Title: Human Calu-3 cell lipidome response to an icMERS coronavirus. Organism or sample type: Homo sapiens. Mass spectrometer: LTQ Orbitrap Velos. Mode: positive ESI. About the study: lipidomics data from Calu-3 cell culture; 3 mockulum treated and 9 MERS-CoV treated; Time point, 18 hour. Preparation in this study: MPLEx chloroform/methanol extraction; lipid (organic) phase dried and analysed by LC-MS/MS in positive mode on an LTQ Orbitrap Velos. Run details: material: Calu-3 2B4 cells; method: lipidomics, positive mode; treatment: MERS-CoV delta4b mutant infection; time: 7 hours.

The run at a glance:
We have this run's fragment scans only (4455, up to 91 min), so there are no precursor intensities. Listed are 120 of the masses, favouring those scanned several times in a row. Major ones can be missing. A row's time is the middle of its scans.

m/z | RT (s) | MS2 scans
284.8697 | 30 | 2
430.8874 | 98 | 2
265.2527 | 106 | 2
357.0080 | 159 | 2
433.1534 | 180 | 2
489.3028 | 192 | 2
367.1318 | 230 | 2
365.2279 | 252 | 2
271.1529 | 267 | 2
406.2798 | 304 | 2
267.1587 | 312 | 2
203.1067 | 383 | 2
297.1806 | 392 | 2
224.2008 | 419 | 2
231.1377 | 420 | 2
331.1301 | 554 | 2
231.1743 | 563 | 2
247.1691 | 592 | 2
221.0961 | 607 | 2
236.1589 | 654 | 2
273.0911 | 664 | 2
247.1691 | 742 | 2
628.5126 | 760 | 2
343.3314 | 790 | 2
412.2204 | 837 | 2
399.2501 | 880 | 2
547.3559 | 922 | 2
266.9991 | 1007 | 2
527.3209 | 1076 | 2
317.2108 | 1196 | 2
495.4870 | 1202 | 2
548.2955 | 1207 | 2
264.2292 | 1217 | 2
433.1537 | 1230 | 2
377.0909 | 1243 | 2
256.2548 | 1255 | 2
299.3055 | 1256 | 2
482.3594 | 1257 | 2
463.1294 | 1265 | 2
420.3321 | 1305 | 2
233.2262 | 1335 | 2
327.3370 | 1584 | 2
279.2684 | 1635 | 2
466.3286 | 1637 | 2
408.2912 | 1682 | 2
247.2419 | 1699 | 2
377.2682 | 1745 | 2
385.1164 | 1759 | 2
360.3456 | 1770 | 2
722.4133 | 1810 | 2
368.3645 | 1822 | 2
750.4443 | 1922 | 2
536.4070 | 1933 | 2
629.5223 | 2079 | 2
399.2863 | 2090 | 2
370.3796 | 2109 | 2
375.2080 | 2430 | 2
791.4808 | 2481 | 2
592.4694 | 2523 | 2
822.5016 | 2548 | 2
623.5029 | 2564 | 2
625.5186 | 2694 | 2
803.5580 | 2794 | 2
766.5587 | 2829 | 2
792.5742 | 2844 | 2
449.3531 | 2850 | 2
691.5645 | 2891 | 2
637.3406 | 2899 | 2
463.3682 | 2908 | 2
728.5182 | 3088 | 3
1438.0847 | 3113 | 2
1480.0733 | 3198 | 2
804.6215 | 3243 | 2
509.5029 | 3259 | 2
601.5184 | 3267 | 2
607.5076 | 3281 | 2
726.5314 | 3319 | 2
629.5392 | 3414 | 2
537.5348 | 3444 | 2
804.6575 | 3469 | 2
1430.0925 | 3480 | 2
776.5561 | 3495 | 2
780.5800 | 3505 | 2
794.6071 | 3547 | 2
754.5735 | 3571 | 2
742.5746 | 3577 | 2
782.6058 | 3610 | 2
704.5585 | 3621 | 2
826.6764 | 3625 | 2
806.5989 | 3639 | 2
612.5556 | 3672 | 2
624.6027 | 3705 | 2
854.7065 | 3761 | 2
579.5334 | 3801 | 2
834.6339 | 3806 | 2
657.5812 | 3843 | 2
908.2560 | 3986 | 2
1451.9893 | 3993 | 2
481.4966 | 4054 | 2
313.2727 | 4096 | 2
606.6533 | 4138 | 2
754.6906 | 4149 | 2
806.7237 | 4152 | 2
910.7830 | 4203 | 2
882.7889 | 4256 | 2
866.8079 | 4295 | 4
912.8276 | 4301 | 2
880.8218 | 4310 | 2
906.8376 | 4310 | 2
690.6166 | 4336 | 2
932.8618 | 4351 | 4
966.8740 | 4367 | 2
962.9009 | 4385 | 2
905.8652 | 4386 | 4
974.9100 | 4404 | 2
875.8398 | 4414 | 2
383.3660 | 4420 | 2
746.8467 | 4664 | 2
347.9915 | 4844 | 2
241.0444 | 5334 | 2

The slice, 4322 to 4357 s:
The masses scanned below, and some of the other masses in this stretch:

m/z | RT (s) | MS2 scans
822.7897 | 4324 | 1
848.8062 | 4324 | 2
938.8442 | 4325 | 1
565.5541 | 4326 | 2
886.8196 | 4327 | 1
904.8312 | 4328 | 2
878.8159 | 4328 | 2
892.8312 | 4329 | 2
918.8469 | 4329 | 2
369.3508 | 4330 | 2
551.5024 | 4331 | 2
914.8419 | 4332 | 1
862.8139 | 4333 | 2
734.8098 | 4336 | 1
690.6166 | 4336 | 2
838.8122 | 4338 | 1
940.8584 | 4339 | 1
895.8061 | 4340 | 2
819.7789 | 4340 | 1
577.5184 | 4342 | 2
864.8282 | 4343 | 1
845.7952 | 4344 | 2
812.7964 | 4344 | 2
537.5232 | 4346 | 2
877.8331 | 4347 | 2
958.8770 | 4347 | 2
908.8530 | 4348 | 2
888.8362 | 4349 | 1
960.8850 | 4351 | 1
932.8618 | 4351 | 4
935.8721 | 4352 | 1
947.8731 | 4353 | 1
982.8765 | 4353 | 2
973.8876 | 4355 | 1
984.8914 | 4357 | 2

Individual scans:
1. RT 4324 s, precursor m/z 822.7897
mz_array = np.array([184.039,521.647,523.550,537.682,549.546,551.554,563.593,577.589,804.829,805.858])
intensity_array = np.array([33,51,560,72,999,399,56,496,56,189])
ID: Tentative composition C52H104NO5+.

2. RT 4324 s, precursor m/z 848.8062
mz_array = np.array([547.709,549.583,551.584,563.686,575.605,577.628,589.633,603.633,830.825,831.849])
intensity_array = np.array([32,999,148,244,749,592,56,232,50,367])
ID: Tentative composition C54H106NO5+.
Annotated peaks:
  577.628 = C40H81O+

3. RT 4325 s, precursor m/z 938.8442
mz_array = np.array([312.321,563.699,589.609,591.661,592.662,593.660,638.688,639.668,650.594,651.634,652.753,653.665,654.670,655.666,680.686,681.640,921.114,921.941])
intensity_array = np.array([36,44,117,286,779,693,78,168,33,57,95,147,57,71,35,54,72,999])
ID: Tentative composition C61H110NO5+. What was isolated is the M+2 isotope of that ion.

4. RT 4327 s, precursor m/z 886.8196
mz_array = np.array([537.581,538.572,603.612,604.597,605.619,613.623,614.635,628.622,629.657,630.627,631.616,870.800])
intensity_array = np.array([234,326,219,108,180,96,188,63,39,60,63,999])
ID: Likely formula C57H104O5 ([M+NH4]+, ion C57H108NO5+). This scan alone may not settle the call.
Annotated peaks:
  870.800 = C57H106O5+•
  628.622 = C39H82NO4+

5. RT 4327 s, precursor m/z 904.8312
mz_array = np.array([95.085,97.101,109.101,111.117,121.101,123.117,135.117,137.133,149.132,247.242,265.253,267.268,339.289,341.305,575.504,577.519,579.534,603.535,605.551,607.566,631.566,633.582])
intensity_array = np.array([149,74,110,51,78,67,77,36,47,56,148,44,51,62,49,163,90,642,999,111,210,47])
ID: [M+NH4]+ of TG 54:2, C57H106O6 (rule-based lipid annotation).
Annotated peaks:
  633.582 = C41H77O4+
  631.566 = C41H75O4+
  607.566 = C39H75O4+
  605.551 = C39H73O4+
  603.535 = C39H71O4+
  579.534 = C37H71O4+
  577.519 = C37H69O4+
  575.504 = C37H67O4+
  341.305 = C21H41O3+
  339.289 = C21H39O3+
  267.268 = C18H35O+
  265.253 = C18H33O+
  247.242 = C18H31+
  149.132 = C11H17+
  135.117 = C10H15+
  123.117 = C9H15+
  121.101 = C9H13+
  111.117 = C8H15+
  109.101 = C8H13+
  97.101 = C7H13+
  95.085 = C7H11+

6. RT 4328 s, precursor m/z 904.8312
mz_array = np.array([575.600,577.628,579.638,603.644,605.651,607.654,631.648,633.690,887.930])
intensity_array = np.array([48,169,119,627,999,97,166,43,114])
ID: Tentative composition C57H110NO6+.

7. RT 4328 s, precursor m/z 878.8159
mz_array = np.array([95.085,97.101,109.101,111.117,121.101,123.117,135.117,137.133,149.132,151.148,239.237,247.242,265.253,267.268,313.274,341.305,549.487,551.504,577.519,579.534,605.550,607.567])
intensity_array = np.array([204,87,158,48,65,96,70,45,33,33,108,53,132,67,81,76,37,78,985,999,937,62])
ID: [M+NH4]+ of TG 52:1, C55H104O6 (rule-based lipid annotation). Only the total of carbons and double bonds is known.
Annotated peaks:
  607.567 = C39H75O4+
  605.550 = C39H73O4+
  579.534 = C37H71O4+
  577.519 = C37H69O4+
  551.504 = C35H67O4+
  341.305 = C21H41O3+
  313.274 = C19H37O3+
  267.268 = C18H35O+
  265.253 = C18H33O+
  247.242 = C18H31+
  239.237 = C16H31O+
  137.133 = C10H17+
  135.117 = C10H15+
  123.117 = C9H15+
  121.101 = C9H13+
  111.117 = C8H15+
  109.101 = C8H13+
  97.101 = C7H13+
  95.085 = C7H11+

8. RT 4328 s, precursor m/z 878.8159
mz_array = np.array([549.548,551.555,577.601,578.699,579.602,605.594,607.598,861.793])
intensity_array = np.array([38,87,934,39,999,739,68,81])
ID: Tentative composition C55H108NO6+. This scan alone may not settle the call.

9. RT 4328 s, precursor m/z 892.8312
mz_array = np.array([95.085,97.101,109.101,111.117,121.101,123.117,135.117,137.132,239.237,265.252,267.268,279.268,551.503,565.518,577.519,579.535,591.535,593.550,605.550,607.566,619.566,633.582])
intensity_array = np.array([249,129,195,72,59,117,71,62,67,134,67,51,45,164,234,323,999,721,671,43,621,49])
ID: Lipid: TG 53:1 (C56H106O6, [M+NH4]+).
Annotated peaks:
  633.582 = C41H77O4+
  619.566 = C40H75O4+
  607.566 = C39H75O4+
  605.550 = C39H73O4+
  593.550 = C38H73O4+
  591.535 = C38H71O4+
  579.535 = C37H71O4+
  577.519 = C37H69O4+
  565.518 = C36H69O4+
  551.503 = C35H67O4+
  279.268 = C19H35O+
  267.268 = C18H35O+
  265.252 = C18H33O+
  239.237 = C16H31O+
  137.132 = C10H17+
  135.117 = C10H15+
  123.117 = C9H15+
  121.101 = C9H13+
  111.117 = C8H15+
  109.101 = C8H13+
  97.101 = C7H13+
  95.085 = C7H11+

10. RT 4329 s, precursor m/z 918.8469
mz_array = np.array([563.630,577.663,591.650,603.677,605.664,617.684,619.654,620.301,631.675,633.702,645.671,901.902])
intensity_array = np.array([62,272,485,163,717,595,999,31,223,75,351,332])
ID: Tentative composition C58H112NO6+.

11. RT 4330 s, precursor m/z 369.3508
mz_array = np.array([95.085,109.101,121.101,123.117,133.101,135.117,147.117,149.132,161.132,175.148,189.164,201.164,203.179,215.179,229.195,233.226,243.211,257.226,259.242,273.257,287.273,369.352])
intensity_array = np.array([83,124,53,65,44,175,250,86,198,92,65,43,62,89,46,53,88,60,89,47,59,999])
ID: Composition C27H45+; not identified further.
Annotated peaks:
  369.352 = C27H45+ (precursor)
  287.273 = C21H35+
  273.257 = C20H33+
  259.242 = C19H31+
  257.226 = C19H29+
  243.211 = C18H27+
  233.226 = C17H29+
  229.195 = C17H25+
  215.179 = C16H23+
  203.179 = C15H23+
  201.164 = C15H21+
  189.164 = C14H21+
  175.148 = C13H19+
  161.132 = C12H17+
  149.132 = C11H17+
  147.117 = C11H15+
  135.117 = C10H15+
  133.101 = C10H13+
  123.117 = C9H15+
  121.101 = C9H13+
  109.101 = C8H13+
  95.085 = C7H11+

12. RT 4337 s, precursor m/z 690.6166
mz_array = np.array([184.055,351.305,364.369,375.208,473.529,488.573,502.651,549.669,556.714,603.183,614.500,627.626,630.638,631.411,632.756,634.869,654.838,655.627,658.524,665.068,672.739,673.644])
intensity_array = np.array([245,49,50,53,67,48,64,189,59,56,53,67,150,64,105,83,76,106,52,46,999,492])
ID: Likely inorganic or metal-containing ion.

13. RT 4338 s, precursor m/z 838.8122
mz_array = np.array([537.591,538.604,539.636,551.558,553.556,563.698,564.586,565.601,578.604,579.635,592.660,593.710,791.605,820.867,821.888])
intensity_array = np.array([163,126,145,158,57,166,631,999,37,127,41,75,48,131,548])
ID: Tentative composition C53H106NO5+. What was isolated is the M+2 isotope of that ion.

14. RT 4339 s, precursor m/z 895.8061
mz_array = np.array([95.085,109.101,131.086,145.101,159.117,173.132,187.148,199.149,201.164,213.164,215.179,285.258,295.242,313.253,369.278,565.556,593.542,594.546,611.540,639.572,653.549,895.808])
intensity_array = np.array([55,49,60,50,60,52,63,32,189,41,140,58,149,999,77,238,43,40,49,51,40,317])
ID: Likely formula C59H106O5 ([M+H]+, ion C59H107O5+).
Annotated peaks:
  895.808 = C59H107O5+ (precursor)
  653.549 = C43H73O4+
  639.572 = C43H75O3+
  611.540 = C41H71O3+
  565.556 = C37H73O3+
  369.278 = C25H37O2+
  313.253 = C22H33O+
  295.242 = C22H31+
  285.258 = C21H33+
  215.179 = C16H23+
  213.164 = C16H21+
  201.164 = C15H21+
  187.148 = C14H19+
  173.132 = C13H17+
  159.117 = C12H15+
  145.101 = C11H13+
  131.086 = C10H11+
  109.101 = C8H13+
  95.085 = C7H11+

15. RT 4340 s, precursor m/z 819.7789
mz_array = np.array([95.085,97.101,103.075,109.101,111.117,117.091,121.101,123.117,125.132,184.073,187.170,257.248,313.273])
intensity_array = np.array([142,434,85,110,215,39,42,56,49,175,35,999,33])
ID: Likely formula C53H102O5 ([M+H]+, ion C53H103O5+).
Annotated peaks:
  257.248 = C16H33O2+
  125.132 = C9H17+
  123.117 = C9H15+
  121.101 = C9H13+
  111.117 = C8H15+
  109.101 = C8H13+
  103.075 = C5H11O2+
  97.101 = C7H13+
  95.085 = C7H11+

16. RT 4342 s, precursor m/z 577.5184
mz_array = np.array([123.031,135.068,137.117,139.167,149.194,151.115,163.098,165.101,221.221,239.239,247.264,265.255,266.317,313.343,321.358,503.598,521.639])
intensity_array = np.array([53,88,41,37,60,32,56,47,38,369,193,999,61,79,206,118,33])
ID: Tentative composition C37H69O4+. This scan alone may not settle the call.

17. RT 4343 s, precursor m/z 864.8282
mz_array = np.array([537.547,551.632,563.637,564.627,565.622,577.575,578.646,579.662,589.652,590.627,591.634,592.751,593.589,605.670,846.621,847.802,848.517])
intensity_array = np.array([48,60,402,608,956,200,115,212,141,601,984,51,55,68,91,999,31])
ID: Tentative composition C55H108NO5+. What was isolated is the M+2 isotope of that ion.

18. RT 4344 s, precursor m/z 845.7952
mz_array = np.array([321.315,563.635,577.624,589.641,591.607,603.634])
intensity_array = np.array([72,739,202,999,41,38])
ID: Tentative composition C55H105O5+. This scan alone may not settle the call.

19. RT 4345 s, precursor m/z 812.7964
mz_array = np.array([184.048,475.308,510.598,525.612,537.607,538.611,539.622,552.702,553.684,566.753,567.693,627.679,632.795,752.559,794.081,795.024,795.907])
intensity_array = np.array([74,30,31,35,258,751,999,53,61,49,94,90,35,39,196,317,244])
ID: Tentative composition C51H104NO5+. What was isolated is the M+2 isotope of that ion.

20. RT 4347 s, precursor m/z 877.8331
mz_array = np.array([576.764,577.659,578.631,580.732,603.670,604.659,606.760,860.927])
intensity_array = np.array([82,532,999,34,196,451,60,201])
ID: Tentative composition C55H109N2O5+. Another ion of the same compound would help confirm this.

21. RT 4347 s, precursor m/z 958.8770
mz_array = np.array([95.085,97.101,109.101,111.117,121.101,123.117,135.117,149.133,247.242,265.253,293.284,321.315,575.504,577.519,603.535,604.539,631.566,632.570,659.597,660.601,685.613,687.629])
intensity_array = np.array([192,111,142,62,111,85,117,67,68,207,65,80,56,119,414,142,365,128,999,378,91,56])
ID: [M+NH4]+ of TG 58:3, C61H112O6 (rule-based lipid annotation). Sum composition; the individual chains are not resolved.
Annotated peaks:
  687.629 = C45H83O4+
  685.613 = C45H81O4+
  659.597 = C43H79O4+
  631.566 = C41H75O4+
  603.535 = C39H71O4+
  577.519 = C37H69O4+
  575.504 = C37H67O4+
  321.315 = C22H41O+
  293.284 = C20H37O+
  265.253 = C18H33O+
  247.242 = C18H31+
  149.133 = C11H17+
  135.117 = C10H15+
  123.117 = C9H15+
  121.101 = C9H13+
  111.117 = C8H15+
  109.101 = C8H13+
  97.101 = C7H13+
  95.085 = C7H11+

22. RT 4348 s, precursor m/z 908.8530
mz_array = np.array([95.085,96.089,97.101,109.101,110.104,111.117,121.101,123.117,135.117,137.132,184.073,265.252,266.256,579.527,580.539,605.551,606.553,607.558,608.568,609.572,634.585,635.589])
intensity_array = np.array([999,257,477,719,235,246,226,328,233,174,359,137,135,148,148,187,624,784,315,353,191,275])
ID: Small ions: 137.132 C10H17+, 135.117 C10H15+, 123.117 C9H15+, 121.101 C9H13+, 111.117 C8H15+, 109.101 C8H13+, 97.101 C7H13+, 95.085 C7H11+. No formula scored well. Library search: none.

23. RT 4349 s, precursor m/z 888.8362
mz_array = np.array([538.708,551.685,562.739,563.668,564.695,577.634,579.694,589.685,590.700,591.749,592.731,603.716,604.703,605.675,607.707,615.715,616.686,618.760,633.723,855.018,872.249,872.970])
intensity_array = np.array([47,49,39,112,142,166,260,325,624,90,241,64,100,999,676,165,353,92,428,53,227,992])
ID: Tentative composition C57H110NO5+. This scan alone may not settle the call.

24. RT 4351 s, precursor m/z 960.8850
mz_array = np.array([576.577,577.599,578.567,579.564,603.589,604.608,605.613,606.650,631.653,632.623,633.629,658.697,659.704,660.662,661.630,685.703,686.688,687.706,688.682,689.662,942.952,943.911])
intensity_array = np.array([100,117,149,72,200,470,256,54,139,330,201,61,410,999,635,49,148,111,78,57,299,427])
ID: Tentative composition C61H116NO6+. What was isolated is the M+2 isotope of that ion.

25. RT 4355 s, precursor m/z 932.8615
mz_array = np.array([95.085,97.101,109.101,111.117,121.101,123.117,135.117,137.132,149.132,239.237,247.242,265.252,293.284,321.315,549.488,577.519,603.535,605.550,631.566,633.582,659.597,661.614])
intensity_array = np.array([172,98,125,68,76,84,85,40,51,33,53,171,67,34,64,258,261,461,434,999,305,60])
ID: [M+NH4]+ of TG 56:2, C59H110O6 (rule-based lipid annotation).
Annotated peaks:
  661.614 = C43H81O4+
  659.597 = C43H79O4+
  633.582 = C41H77O4+
  631.566 = C41H75O4+
  605.550 = C39H73O4+
  603.535 = C39H71O4+
  577.519 = C37H69O4+
  549.488 = C35H65O4+
  293.284 = C20H37O+
  265.252 = C18H33O+
  247.242 = C18H31+
  149.132 = C11H17+
  137.132 = C10H17+
  135.117 = C10H15+
  123.117 = C9H15+
  121.101 = C9H13+
  111.117 = C8H15+
  109.101 = C8H13+
  97.101 = C7H13+
  95.085 = C7H11+

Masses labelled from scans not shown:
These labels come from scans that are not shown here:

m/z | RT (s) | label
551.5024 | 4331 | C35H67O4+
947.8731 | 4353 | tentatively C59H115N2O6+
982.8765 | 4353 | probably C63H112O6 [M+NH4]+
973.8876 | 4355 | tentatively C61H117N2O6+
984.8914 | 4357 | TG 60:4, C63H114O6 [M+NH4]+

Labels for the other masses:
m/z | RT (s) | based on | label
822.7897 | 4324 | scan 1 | tentatively C52H104NO5+
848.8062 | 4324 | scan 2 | tentatively C54H106NO5+
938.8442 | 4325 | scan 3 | perhaps an isotope peak of C61H110NO5+
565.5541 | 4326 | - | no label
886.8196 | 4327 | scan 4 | probably C57H104O5 [M+NH4]+
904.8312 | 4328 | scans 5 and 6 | TG 54:2, C57H106O6 [M+NH4]+
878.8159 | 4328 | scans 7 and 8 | TG 52:1, C55H104O6 [M+NH4]+
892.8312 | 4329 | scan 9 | TG 53:1, C56H106O6 [M+NH4]+
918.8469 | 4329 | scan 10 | tentatively C58H112NO6+
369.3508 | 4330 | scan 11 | C27H45+
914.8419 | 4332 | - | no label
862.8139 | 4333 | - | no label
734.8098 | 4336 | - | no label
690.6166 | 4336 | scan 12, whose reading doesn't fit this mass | no label
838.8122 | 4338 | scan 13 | perhaps an isotope peak of C53H106NO5+
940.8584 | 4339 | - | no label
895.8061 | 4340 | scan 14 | probably C59H106O5 [M+H]+
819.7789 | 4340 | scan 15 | probably C53H102O5 [M+H]+
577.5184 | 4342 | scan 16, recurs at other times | tentatively C37H69O4+ (perhaps background, or a peak's tail)
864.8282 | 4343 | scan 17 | perhaps an isotope peak of C55H108NO5+
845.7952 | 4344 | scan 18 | tentatively C55H105O5+
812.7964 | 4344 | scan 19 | perhaps an isotope peak of C51H104NO5+
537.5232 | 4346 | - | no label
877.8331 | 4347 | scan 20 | tentatively C55H109N2O5+
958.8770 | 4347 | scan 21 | TG 58:3, C61H112O6 [M+NH4]+
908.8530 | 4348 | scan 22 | no label
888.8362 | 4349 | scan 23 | tentatively C57H110NO5+
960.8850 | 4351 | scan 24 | perhaps an isotope peak of C61H116NO6+
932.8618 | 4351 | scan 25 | TG 56:2, C59H110O6 [M+NH4]+
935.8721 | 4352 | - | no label